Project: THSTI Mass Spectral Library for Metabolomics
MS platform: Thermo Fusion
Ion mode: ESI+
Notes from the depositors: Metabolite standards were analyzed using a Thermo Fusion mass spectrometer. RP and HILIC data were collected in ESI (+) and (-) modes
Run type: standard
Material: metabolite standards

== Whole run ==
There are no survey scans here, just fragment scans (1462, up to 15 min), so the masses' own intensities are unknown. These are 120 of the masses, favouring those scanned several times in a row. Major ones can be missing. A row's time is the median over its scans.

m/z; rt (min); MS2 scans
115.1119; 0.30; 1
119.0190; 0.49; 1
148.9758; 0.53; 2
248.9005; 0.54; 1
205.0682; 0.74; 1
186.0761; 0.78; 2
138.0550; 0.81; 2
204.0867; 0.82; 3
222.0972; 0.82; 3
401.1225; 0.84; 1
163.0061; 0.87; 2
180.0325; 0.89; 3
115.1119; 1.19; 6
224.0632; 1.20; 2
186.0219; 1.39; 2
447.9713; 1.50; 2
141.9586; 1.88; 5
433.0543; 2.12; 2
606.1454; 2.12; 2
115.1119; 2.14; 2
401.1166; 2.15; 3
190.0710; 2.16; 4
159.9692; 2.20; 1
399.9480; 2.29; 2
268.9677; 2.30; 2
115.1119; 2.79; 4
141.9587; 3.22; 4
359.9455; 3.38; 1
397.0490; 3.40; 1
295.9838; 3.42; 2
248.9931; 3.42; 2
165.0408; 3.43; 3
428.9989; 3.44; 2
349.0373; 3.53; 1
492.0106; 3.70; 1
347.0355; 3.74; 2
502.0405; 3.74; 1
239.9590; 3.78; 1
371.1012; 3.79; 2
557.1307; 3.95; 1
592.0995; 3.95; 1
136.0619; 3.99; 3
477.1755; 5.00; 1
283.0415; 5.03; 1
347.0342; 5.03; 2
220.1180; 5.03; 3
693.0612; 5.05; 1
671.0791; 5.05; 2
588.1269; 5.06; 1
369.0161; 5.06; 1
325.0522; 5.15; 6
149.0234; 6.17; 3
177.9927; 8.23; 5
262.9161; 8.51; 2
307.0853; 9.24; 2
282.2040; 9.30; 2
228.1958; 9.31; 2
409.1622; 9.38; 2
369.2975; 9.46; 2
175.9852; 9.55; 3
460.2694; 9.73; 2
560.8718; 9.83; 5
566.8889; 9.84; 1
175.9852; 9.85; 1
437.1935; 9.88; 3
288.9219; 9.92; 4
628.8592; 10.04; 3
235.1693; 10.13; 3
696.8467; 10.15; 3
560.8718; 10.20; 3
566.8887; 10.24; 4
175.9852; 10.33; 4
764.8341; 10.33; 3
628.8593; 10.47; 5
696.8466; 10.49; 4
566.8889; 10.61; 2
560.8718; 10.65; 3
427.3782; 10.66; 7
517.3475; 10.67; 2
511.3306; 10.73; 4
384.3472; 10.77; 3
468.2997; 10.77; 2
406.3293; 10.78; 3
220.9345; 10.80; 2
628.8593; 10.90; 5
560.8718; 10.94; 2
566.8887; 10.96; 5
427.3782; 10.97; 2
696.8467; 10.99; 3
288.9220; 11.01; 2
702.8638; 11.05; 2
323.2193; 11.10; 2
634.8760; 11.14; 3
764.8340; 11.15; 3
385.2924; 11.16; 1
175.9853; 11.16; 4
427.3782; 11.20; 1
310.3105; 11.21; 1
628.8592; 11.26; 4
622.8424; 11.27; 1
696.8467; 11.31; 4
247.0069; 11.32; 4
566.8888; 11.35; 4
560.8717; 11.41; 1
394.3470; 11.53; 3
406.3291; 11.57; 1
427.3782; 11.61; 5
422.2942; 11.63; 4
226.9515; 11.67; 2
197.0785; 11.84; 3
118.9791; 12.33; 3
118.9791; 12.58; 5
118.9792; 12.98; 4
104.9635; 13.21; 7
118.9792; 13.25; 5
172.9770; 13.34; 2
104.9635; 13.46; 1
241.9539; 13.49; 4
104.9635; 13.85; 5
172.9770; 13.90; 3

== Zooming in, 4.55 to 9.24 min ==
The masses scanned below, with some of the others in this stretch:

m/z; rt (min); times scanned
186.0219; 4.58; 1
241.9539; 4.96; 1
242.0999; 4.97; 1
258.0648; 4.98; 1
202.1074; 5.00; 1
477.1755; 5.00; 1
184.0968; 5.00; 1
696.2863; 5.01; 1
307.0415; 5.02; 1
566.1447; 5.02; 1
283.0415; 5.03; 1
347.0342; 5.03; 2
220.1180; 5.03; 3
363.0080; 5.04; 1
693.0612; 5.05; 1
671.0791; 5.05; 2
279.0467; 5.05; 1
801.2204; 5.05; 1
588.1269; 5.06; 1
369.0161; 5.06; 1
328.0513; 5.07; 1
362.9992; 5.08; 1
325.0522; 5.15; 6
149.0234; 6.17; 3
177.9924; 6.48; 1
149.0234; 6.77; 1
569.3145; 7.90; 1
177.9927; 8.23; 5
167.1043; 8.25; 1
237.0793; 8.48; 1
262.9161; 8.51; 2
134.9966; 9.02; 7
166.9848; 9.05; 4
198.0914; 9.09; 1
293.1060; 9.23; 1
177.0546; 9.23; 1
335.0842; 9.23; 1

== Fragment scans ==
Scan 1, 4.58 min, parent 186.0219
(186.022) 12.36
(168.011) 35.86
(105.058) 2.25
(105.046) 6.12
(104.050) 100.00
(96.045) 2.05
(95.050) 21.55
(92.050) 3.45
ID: Likely formula C7H7NO3S ([M+H]+, ion C7H8NO3S+).
Structure candidates for C7H7NO3S [M+H]+, most likely first: C=Nc1ccccc1S(=O)(=O)O (in silico) 0.11; 2-methanimidoylbenzenesulfonic acid, N=Cc1ccccc1S(=O)(=O)O 0.03; other 0.86
Peak formulas, by exact mass: 95.050 = C6H7O+ (CHNO2S lost); 104.050 = C7H6N+ (H2O3S lost); 168.011 = C7H6NO2S+ (H2O lost); 186.022 = C7H8NO3S+ (precursor)

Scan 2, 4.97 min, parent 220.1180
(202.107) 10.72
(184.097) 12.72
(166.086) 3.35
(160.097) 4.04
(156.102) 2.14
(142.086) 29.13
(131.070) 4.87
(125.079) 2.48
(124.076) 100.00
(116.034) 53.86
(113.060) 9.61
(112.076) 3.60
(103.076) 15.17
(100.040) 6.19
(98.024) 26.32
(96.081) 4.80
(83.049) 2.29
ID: C9H17NO5, seen as [M+H]+; assigned to pantothenic acid, CC(C)(CO)C(O)C(=O)NCCC(=O)O.
Structure candidates for C9H17NO5 [M+H]+, most likely first: pantothenic acid, CC(C)(CO)C(O)C(=O)NCCC(=O)O 0.90; other 0.10
Peak formulas, by exact mass: 96.081 = C6H10N+ (C3H8O5 lost); 98.024 = C4H4NO2+; 100.040 = C4H6NO2+ (C5H12O3 lost); 103.076 = C5H11O2+ (C4H7NO3 lost); 113.060 = C6H9O2+ (C3H9NO3 lost); 116.034 = C4H6NO3+ (C5H12O2 lost); 124.076 = C7H10NO+; 131.070 = C6H11O3+ (C3H7NO2 lost); 142.086 = C7H12NO2+ (C2H6O3 lost); 160.097 = C7H14NO3+ (C2H4O2 lost); 184.097 = C9H14NO3+ (2 H2O lost); 202.107 = C9H16NO4+ (H2O lost)

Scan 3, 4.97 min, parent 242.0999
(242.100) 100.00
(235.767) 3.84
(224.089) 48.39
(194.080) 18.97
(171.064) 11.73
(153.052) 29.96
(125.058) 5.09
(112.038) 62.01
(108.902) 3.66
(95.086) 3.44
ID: Appears at about the same time as scan 2, and together they fit one molecule, C9H17NO5, as [M+H]+ there and [M+Na]+ here. [M+Na]+ of C9H17NO5, probably pantothenic acid, CC(C)(CO)C(O)C(=O)NCCC(=O)O.
Structure candidates for C9H17NO5 [M+Na]+, most likely first: pantothenic acid, CC(C)(CO)C(O)C(=O)NCCC(=O)O 0.84; other 0.16
Peak formulas, by exact mass: 95.086 = C7H11+ (C2H6NNaO5 lost); 112.038 = C3H7NNaO2+ (C6H10O3 lost); 125.058 = C5H10NaO2+ (C4H7NO3 lost); 153.052 = C6H10NaO3+ (C3H7NO2 lost); 171.064 = C6H12NaO4+ (C3H5NO lost); 194.080 = C8H13NNaO3+ (CH4O2 lost); 224.089 = C9H15NNaO4+ (H2O lost); 242.100 = C9H17NNaO5+ (precursor)

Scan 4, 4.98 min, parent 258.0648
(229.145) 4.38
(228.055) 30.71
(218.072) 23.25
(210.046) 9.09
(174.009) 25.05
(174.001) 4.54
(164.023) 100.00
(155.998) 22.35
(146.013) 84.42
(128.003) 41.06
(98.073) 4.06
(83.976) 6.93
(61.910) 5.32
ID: Likely calcium adduct ion: CaC9H16NO5+.

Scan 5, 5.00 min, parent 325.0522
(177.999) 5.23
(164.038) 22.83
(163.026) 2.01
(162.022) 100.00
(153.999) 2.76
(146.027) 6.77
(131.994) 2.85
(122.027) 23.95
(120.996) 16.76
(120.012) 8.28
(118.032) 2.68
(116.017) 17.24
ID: [M+H]+ of N,N'-Diacetyl-L-cystine (C10H16N2O6S2); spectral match. OC(=O)C(CSSCC(NC(C)=O)C(=O)O)NC(C)=O.
Peak formulas, by exact mass: 116.017 = C4H6NOS+; 118.032 = C4H8NOS+; 120.012 = C3H6NO2S+; 120.996 = C3H5O3S+; 122.027 = C3H8NO2S+; 146.027 = C5H8NO2S+ (C5H9NO4S lost); 153.999 = C3H8NO2S2+ (C7H9NO4 lost); 162.022 = C5H8NO3S+ (C5H9NO3S lost); 164.038 = C5H10NO3S+ (C5H7NO3S lost); 177.999 = C5H8NO2S2+ (C5H9NO4 lost)

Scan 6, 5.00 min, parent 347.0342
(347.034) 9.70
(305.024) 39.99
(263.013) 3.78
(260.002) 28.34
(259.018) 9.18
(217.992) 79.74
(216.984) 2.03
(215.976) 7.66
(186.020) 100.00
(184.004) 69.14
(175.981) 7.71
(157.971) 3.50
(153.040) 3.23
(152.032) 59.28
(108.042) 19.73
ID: [M+Na]+ of C10H16N2O6S2; best candidate, uncertain: N,N'-Diacetyl-L-cystine, CC(=O)NC(CSSCC(NC(C)=O)C(=O)O)C(=O)O.
Structure candidates for C10H16N2O6S2 [M+Na]+, most likely first: N,N'-Diacetyl-L-cystine, CC(=O)NC(CSSCC(NC(C)=O)C(=O)O)C(=O)O 0.70; other 0.30
Peak formulas, by exact mass: 108.042 = C4H7NNaO+; 152.032 = C5H7NNaO3+ (C5H9NO3S2 lost); 215.976 = C5H7NNaO3S2+ (C5H9NO3 lost); 217.992 = C5H9NNaO3S2+ (C5H7NO3 lost); 259.018 = C7H12N2NaO3S2+ (C3H4O3 lost); 260.002 = C7H11NNaO4S2+ (C3H5NO2 lost); 305.024 = C8H14N2NaO5S2+ (C2H2O lost); 347.034 = C10H16N2NaO6S2+ (precursor)

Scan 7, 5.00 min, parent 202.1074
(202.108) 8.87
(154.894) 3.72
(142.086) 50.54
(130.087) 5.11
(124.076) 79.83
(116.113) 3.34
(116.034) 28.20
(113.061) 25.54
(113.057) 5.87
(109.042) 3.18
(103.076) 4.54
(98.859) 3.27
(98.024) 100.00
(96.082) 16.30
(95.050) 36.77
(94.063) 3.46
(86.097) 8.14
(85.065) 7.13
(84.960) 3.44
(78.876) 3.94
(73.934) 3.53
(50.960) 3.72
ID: Appears at about the same time as scan 2, and together they fit one molecule, C9H17NO5, as [M+H]+ there and [M+H-H2O]+ here. That would make the ion C9H16NO4+.
Peak formulas, by exact mass: 85.065 = C5H9O+ (C4H7NO3 lost); 86.097 = C5H12N+ (C4H4O4 lost); 95.050 = C6H7O+ (C3H9NO3 lost); 96.082 = C6H10N+ (C3H6O4 lost); 98.024 = C4H4NO2+ (C5H12O2 lost); 103.076 = C5H11O2+ (C4H5NO2 lost); 113.061 = C6H9O2+ (C3H7NO2 lost); 116.034 = C4H6NO3+ (C5H10O lost); 124.076 = C7H10NO+ (C2H6O3 lost); 130.087 = C6H12NO2+ (C3H4O2 lost); 142.086 = C7H12NO2+ (C2H4O2 lost); 202.108 = C9H16NO4+ (precursor)

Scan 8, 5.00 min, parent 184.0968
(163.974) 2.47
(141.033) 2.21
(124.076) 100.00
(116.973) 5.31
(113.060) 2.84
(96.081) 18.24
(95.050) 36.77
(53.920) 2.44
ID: Comes out with scan 2, and the two masses fit one molecule, C9H17NO5, as [M+H]+ there and [M+H-2H2O]+ here. So this ion is probably C9H14NO3+.
Peak formulas, by exact mass: 95.050 = C6H7O+ (C3H7NO2 lost); 96.081 = C6H10N+ (C3H4O3 lost); 124.076 = C7H10NO+ (C2H4O2 lost)

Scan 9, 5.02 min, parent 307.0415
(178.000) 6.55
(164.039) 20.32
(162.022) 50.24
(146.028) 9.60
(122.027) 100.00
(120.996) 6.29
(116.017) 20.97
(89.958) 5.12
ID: Ion formula C10H15N2O5S2+; adduct and structure open.
Peak formulas, by exact mass: 116.017 = C4H6NOS+ (C6H9NO4S lost); 120.996 = C3H5O3S+ (C7H10N2O2S lost); 122.027 = C3H8NO2S+ (C7H7NO3S lost); 146.028 = C5H8NO2S+ (C5H7NO3S lost); 162.022 = C5H8NO3S+ (C5H7NO2S lost); 164.039 = C5H10NO3S+ (C5H5NO2S lost); 178.000 = C5H8NO2S2+ (C5H7NO3 lost)

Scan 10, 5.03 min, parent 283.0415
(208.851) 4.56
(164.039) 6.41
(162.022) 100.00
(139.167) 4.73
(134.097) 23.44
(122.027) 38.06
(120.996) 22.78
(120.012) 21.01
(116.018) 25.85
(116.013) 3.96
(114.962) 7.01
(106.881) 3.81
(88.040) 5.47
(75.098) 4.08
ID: [M+H]+ of C8H14N2O5S2, probably n-monoacetylcystine, CC(=O)NC(CSSCC(N)C(=O)O)C(=O)O.
Structure candidates for C8H14N2O5S2 [M+H]+, most likely first: n-monoacetylcystine, CC(=O)NC(CSSCC(N)C(=O)O)C(=O)O 0.71; other 0.29
Peak formulas, by exact mass: 88.040 = C3H6NO2+ (C5H9NO3S2 lost); 116.018 = C4H6NOS+ (C4H9NO4S lost); 120.012 = C3H6NO2S+ (C5H9NO3S lost); 120.996 = C3H5O3S+ (C5H10N2O2S lost); 122.027 = C3H8NO2S+ (C5H7NO3S lost); 162.022 = C5H8NO3S+ (C3H7NO2S lost); 164.039 = C5H10NO3S+ (C3H5NO2S lost)

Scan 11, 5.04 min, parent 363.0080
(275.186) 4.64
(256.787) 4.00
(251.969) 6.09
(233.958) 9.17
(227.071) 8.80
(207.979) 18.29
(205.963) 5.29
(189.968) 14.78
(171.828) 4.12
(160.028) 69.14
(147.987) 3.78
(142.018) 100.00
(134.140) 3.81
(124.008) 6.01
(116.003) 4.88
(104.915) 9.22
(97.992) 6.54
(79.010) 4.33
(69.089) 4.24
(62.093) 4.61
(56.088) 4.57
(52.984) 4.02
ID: Comes out with scan 6, and together they fit one molecule, C10H16N2O6S2, as [M+Na]+ there and [M+K]+ here. [M+K]+ of C10H16N2O6S2, probably N,N'-Diacetyl-L-cystine, CC(=O)NC(CSSCC(NC(C)=O)C(=O)O)C(=O)O. Another ion of the same compound would help confirm this.
Peak formulas, by exact mass: 142.018 = C2H8NO4S+; 160.028 = C8H9KO+•; 189.968 = C4H2N2O5S+•

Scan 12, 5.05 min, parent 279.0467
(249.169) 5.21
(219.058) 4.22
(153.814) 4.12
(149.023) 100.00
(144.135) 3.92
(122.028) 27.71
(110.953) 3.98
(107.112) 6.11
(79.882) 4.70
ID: Candidate ion formulas, none certain: C9H15N2O4S2+, score 0.27.

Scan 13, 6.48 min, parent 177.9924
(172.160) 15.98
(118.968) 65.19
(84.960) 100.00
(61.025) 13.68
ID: Likely inorganic or metal-containing ion.

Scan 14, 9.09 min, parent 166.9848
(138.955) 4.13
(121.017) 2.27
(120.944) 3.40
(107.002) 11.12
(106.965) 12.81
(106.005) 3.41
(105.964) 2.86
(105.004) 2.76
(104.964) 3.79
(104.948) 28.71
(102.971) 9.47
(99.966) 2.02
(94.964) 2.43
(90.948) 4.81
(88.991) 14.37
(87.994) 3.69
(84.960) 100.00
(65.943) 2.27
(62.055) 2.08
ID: Likely inorganic or metal-containing ion.

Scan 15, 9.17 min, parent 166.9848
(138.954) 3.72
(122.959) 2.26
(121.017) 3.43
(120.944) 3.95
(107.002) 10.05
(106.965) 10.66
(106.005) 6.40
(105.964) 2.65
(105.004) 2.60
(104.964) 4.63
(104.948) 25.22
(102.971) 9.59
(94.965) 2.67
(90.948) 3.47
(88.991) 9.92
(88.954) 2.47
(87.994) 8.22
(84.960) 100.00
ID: Likely inorganic or metal-containing ion.

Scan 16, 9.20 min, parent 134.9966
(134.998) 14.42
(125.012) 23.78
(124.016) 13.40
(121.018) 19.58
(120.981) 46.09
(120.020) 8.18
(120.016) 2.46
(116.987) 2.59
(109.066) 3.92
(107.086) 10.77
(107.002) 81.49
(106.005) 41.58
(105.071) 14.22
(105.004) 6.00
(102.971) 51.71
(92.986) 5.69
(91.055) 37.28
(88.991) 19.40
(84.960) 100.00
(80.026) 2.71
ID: Likely calcium adduct ion: CaC2H7O4+.

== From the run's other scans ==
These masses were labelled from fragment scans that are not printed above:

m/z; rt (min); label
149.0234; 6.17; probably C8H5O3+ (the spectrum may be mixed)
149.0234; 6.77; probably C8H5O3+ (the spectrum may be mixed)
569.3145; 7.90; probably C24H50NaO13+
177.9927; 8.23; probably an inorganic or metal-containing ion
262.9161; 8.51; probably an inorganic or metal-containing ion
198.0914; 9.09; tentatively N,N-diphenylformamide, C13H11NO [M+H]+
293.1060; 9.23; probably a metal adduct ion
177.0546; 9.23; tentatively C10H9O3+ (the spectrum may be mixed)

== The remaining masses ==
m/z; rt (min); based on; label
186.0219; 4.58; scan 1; probably C7H7NO3S [M+H]+
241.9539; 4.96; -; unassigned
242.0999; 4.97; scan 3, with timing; probably [M+Na]+ of the molecule that gives 220.1180 (pantothenic acid)
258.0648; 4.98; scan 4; probably a calcium adduct ion
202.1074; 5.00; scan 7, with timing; probably [M+H-H2O]+ of the molecule that gives 220.1180 (pantothenic acid)
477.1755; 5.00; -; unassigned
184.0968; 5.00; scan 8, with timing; probably [M+H-2H2O]+ of the molecule that gives 220.1180 (pantothenic acid)
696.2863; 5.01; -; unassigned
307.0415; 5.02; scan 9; C10H15N2O5S2+
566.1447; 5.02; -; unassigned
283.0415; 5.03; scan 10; likely n-monoacetylcystine, C8H14N2O5S2 [M+H]+
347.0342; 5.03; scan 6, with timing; probably [M+Na]+ of the molecule that gives 363.0080 (likely N,N'-Diacetyl-L-cystine)
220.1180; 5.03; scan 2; pantothenic acid, C9H17NO5 [M+H]+
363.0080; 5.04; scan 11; likely N,N'-Diacetyl-L-cystine, C10H16N2O6S2 [M+K]+
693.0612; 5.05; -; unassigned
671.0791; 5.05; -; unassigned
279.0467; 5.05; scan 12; unassigned
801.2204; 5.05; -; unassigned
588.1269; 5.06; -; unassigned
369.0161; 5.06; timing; probably [M+2Na-H]+ of the molecule that gives 363.0080 (likely N,N'-Diacetyl-L-cystine)
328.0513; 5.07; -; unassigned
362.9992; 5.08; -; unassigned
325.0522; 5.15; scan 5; putatively N,N'-Diacetyl-L-cystine, C10H16N2O6S2 [M+H]+
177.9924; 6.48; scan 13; probably an inorganic or metal-containing ion
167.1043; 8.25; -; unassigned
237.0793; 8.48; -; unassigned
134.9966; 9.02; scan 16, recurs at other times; probably a calcium adduct ion (perhaps background, or a peak's tail)
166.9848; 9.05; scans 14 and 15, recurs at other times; probably an inorganic or metal-containing ion (perhaps background, or a peak's tail)
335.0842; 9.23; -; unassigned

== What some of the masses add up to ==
- At 5.03 min, 4 masses probably come from one molecule, pantothenic acid (C9H17NO5): 220.1180 [M+H]+, 242.0999 [M+Na]+, 202.1074 [M+H-H2O]+ and 184.0968 [M+H-2H2O]+.
- At 5.04 min, 3 masses probably come from one molecule, likely N,N'-Diacetyl-L-cystine (C10H16N2O6S2): 363.0080 [M+K]+, 347.0342 [M+Na]+ and 369.0161 [M+2Na-H]+.